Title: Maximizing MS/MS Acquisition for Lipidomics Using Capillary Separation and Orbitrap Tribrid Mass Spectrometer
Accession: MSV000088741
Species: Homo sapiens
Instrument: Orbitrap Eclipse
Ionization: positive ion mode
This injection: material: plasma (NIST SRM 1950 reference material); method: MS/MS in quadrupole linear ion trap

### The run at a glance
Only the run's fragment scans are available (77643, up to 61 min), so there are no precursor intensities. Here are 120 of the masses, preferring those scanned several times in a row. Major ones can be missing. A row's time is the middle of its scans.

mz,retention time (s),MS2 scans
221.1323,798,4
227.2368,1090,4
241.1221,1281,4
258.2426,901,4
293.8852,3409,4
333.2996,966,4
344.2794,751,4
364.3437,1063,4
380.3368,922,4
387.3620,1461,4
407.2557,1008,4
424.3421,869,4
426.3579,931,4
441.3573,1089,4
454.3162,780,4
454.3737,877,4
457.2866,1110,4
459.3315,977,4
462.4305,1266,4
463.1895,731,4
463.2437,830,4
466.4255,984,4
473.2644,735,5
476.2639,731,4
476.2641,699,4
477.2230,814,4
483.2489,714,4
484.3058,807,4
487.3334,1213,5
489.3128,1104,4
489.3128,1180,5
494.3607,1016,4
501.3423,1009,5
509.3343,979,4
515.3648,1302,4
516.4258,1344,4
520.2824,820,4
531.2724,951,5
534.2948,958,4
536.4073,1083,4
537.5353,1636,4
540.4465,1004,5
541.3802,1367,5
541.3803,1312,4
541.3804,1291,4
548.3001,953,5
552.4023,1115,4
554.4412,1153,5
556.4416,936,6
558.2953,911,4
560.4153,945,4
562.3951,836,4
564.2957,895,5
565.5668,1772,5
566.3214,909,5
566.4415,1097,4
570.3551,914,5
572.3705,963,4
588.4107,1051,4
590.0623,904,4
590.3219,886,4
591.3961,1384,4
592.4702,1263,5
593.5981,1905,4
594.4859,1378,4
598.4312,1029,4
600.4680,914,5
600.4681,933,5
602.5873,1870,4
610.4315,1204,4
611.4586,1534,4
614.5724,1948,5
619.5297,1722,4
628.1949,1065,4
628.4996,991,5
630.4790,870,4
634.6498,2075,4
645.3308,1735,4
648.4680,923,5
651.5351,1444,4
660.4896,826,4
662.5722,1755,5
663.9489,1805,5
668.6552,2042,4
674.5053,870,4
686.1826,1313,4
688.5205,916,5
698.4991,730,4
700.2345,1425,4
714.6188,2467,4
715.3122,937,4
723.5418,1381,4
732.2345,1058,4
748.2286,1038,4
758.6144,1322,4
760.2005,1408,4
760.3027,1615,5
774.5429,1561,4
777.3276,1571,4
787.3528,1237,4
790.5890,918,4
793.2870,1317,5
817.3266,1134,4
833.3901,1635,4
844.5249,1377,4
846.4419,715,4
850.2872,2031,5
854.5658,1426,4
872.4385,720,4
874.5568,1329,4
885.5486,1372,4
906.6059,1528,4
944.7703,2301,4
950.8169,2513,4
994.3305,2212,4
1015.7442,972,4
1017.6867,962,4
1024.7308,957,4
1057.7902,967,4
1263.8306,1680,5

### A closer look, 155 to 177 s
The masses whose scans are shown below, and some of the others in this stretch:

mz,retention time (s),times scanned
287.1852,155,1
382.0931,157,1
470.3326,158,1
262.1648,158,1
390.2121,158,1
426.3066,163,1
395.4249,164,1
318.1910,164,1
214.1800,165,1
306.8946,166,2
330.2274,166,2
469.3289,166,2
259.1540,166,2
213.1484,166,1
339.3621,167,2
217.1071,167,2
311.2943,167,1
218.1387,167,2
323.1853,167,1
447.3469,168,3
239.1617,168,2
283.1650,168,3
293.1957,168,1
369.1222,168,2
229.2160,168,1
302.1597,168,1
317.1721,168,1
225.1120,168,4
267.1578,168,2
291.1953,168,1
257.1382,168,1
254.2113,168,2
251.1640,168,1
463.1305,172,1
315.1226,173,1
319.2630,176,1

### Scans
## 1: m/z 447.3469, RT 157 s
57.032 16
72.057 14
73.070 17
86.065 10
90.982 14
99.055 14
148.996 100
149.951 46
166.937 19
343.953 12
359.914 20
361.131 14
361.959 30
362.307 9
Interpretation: Tentative composition C28H47O4+. Much of the strong signal is not assigned to this ion.

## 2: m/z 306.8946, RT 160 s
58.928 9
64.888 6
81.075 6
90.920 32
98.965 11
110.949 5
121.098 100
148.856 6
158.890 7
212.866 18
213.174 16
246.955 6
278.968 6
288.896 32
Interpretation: Reads as inorganic or metal-containing ion.

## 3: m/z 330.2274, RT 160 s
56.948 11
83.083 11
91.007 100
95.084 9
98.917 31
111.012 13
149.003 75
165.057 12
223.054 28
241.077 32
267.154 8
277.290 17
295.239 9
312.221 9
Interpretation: Tentative composition C17H32NO5+. Much of the strong signal is not assigned to this ion.

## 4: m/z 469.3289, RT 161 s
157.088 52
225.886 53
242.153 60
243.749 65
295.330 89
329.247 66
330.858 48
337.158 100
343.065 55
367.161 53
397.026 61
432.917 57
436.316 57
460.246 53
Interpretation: Tentative composition C28H46NaO4+. This ion alone may not settle the call.

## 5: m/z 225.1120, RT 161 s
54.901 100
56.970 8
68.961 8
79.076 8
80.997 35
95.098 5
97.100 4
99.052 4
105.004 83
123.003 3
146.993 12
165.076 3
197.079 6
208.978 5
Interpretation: The ion is C12H17O4+. This scan alone may not settle the call.

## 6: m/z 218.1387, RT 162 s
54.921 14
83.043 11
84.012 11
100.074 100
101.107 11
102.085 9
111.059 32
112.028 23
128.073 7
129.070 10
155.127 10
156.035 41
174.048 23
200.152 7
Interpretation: Tentative composition C10H20NO4+. Much of the strong signal is not assigned to this ion.

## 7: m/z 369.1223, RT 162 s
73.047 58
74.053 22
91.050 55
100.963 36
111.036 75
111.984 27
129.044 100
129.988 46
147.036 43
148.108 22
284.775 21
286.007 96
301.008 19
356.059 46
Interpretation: Unassigned.

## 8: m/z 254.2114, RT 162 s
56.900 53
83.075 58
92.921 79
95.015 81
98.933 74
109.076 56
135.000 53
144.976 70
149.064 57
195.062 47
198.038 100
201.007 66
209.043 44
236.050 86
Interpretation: Tentative composition C15H28NO2+. Much of the strong signal is not assigned to this ion.

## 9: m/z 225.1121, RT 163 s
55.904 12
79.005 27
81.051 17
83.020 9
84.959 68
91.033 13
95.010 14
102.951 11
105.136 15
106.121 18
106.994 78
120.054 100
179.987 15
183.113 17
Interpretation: The ion is C12H17O4+. This scan alone may not settle the call. Much of the strong signal is not assigned to this ion.

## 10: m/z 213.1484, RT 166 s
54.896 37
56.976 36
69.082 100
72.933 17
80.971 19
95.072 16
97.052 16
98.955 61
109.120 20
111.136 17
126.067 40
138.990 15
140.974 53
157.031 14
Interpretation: Tentative composition C12H21O3+. Much of the strong signal is not assigned to this ion.

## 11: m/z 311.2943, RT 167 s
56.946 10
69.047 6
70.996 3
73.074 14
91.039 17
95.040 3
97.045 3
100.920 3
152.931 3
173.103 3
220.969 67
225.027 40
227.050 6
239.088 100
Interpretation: Tentative composition C20H39O2+. Much of the strong signal is not assigned to this ion.

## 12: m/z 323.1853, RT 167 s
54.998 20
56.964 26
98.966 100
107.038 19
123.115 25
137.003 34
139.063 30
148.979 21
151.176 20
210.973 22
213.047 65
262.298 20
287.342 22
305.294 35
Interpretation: Tentative composition C18H27O5+. Much of the strong signal is not assigned to this ion.

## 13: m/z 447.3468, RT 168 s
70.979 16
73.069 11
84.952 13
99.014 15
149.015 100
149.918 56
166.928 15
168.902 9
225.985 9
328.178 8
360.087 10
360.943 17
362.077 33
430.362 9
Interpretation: Tentative composition C28H47O4+. This scan alone may not settle the call. Much of the strong signal is not assigned to this ion.

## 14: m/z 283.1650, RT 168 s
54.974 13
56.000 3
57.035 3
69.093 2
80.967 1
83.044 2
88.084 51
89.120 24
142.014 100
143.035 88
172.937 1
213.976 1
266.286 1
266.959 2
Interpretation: Tentative composition C14H23N2O4+. This scan alone may not settle the call.

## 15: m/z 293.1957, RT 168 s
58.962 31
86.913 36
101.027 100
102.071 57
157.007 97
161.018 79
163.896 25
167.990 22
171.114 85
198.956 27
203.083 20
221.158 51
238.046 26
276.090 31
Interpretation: No annotation.

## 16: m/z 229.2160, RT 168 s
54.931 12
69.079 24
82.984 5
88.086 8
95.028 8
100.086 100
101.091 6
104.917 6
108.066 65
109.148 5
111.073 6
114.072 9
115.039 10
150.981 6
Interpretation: No annotation.

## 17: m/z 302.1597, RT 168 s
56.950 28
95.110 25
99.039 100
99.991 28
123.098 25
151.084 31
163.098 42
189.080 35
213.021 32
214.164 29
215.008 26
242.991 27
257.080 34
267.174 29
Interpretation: The ion is C14H24NO6+. This scan alone may not settle the call. Much of the strong signal is not assigned to this ion.

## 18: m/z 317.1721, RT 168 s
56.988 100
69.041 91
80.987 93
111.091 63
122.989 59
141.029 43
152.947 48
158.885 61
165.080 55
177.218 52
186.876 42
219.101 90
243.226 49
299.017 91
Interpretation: No annotation.

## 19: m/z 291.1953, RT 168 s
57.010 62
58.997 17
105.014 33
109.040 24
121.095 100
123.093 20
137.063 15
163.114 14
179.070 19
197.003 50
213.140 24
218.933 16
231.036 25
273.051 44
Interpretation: Tentative composition C18H27O3+. Much of the strong signal is not assigned to this ion.

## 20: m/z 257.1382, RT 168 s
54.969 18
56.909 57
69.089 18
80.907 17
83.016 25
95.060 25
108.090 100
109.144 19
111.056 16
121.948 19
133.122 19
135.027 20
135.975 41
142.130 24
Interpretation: No annotation.

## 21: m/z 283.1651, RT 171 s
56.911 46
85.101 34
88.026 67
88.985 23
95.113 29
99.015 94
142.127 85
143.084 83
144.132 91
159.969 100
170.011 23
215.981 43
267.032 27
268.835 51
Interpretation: Tentative composition C14H23N2O4+. This scan alone may not settle the call. Much of the strong signal is not assigned to this ion.

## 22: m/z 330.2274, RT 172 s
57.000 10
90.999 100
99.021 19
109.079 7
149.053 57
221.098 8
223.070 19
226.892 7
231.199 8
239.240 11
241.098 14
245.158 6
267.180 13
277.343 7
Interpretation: Tentative composition C17H32NO5+. This scan alone may not settle the call. Much of the strong signal is not assigned to this ion.

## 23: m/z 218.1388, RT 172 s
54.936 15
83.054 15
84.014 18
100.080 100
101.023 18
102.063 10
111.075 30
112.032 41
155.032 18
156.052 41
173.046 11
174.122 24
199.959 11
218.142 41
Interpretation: Tentative composition C10H20NO4+. Much of the strong signal is not assigned to this ion.

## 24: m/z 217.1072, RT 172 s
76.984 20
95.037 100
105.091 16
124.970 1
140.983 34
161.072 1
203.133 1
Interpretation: Tentative composition C10H17O5+. This ion alone may not settle the call. Much of the strong signal is not assigned to this ion.

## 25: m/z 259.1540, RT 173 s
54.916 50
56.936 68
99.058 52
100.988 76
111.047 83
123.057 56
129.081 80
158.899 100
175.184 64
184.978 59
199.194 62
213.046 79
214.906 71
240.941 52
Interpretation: No confident match or formula.

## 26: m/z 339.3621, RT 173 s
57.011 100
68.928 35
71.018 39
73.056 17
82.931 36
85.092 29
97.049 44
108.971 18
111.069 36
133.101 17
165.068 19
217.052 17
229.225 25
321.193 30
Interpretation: Not annotated.

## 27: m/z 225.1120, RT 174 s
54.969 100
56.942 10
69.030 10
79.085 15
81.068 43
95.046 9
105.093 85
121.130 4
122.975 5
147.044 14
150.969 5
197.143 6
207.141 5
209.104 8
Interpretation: The ion is C12H17O4+. This scan alone may not settle the call.

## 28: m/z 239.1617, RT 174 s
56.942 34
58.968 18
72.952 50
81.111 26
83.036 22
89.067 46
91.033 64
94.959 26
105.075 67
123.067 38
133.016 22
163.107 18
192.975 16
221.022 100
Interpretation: No annotation.

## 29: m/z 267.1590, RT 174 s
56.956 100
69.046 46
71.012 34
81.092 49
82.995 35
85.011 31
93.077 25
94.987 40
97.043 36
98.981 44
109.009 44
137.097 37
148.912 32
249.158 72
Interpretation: Tentative composition C15H23O4+. Much of the strong signal is not assigned to this ion.

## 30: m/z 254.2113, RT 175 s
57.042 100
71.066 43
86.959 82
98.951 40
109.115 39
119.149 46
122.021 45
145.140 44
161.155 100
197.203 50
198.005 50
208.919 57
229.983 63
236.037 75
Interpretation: Tentative composition C15H28NO2+.

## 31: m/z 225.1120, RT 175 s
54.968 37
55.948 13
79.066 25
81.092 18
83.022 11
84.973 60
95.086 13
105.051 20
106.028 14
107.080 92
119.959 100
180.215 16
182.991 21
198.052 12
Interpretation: The ion is C12H17O4+. This scan alone may not settle the call. Much of the strong signal is not assigned to this ion.

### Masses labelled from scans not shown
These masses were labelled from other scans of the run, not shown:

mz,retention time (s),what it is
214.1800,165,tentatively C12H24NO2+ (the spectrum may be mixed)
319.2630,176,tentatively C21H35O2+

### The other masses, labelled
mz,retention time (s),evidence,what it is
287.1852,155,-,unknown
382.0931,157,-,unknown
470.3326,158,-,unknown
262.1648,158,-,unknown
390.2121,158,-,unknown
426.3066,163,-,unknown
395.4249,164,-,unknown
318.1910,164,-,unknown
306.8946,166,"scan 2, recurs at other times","probably an inorganic or metal-containing ion (perhaps background, or a peak's tail)"
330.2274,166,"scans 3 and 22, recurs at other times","tentatively C17H32NO5+ (the spectrum may be mixed) (perhaps background, or a peak's tail)"
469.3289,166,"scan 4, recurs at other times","tentatively C28H46NaO4+ (perhaps background, or a peak's tail)"
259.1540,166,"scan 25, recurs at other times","unknown (perhaps background, or a peak's tail)"
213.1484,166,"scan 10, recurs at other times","tentatively C12H21O3+ (the spectrum may be mixed) (perhaps background, or a peak's tail)"
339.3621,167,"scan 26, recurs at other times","unknown (perhaps background, or a peak's tail)"
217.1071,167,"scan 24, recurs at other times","tentatively C10H17O5+ (the spectrum may be mixed) (perhaps background, or a peak's tail)"
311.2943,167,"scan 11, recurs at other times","tentatively C20H39O2+ (the spectrum may be mixed) (perhaps background, or a peak's tail)"
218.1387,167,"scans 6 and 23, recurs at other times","tentatively C10H20NO4+ (the spectrum may be mixed) (perhaps background, or a peak's tail)"
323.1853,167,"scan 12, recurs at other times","tentatively C18H27O5+ (the spectrum may be mixed) (perhaps background, or a peak's tail)"
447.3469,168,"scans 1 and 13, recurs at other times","tentatively C28H47O4+ (the spectrum may be mixed) (perhaps background, or a peak's tail)"
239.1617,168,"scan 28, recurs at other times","unknown (perhaps background, or a peak's tail)"
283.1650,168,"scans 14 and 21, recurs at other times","tentatively C14H23N2O4+ (perhaps background, or a peak's tail)"
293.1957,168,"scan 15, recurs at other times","unknown (perhaps background, or a peak's tail)"
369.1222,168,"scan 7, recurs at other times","unknown (perhaps background, or a peak's tail)"
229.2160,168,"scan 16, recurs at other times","unknown (perhaps background, or a peak's tail)"
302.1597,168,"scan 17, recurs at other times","probably C14H24NO6+ (the spectrum may be mixed) (perhaps background, or a peak's tail)"
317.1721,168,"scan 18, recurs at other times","unknown (perhaps background, or a peak's tail)"
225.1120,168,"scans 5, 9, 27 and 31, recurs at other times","probably C12H17O4+ (perhaps background, or a peak's tail)"
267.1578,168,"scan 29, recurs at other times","tentatively C15H23O4+ (the spectrum may be mixed) (perhaps background, or a peak's tail)"
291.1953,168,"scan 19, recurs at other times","tentatively C18H27O3+ (the spectrum may be mixed) (perhaps background, or a peak's tail)"
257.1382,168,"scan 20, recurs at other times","unknown (perhaps background, or a peak's tail)"
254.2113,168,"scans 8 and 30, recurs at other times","tentatively C15H28NO2+ (the spectrum may be mixed) (perhaps background, or a peak's tail)"
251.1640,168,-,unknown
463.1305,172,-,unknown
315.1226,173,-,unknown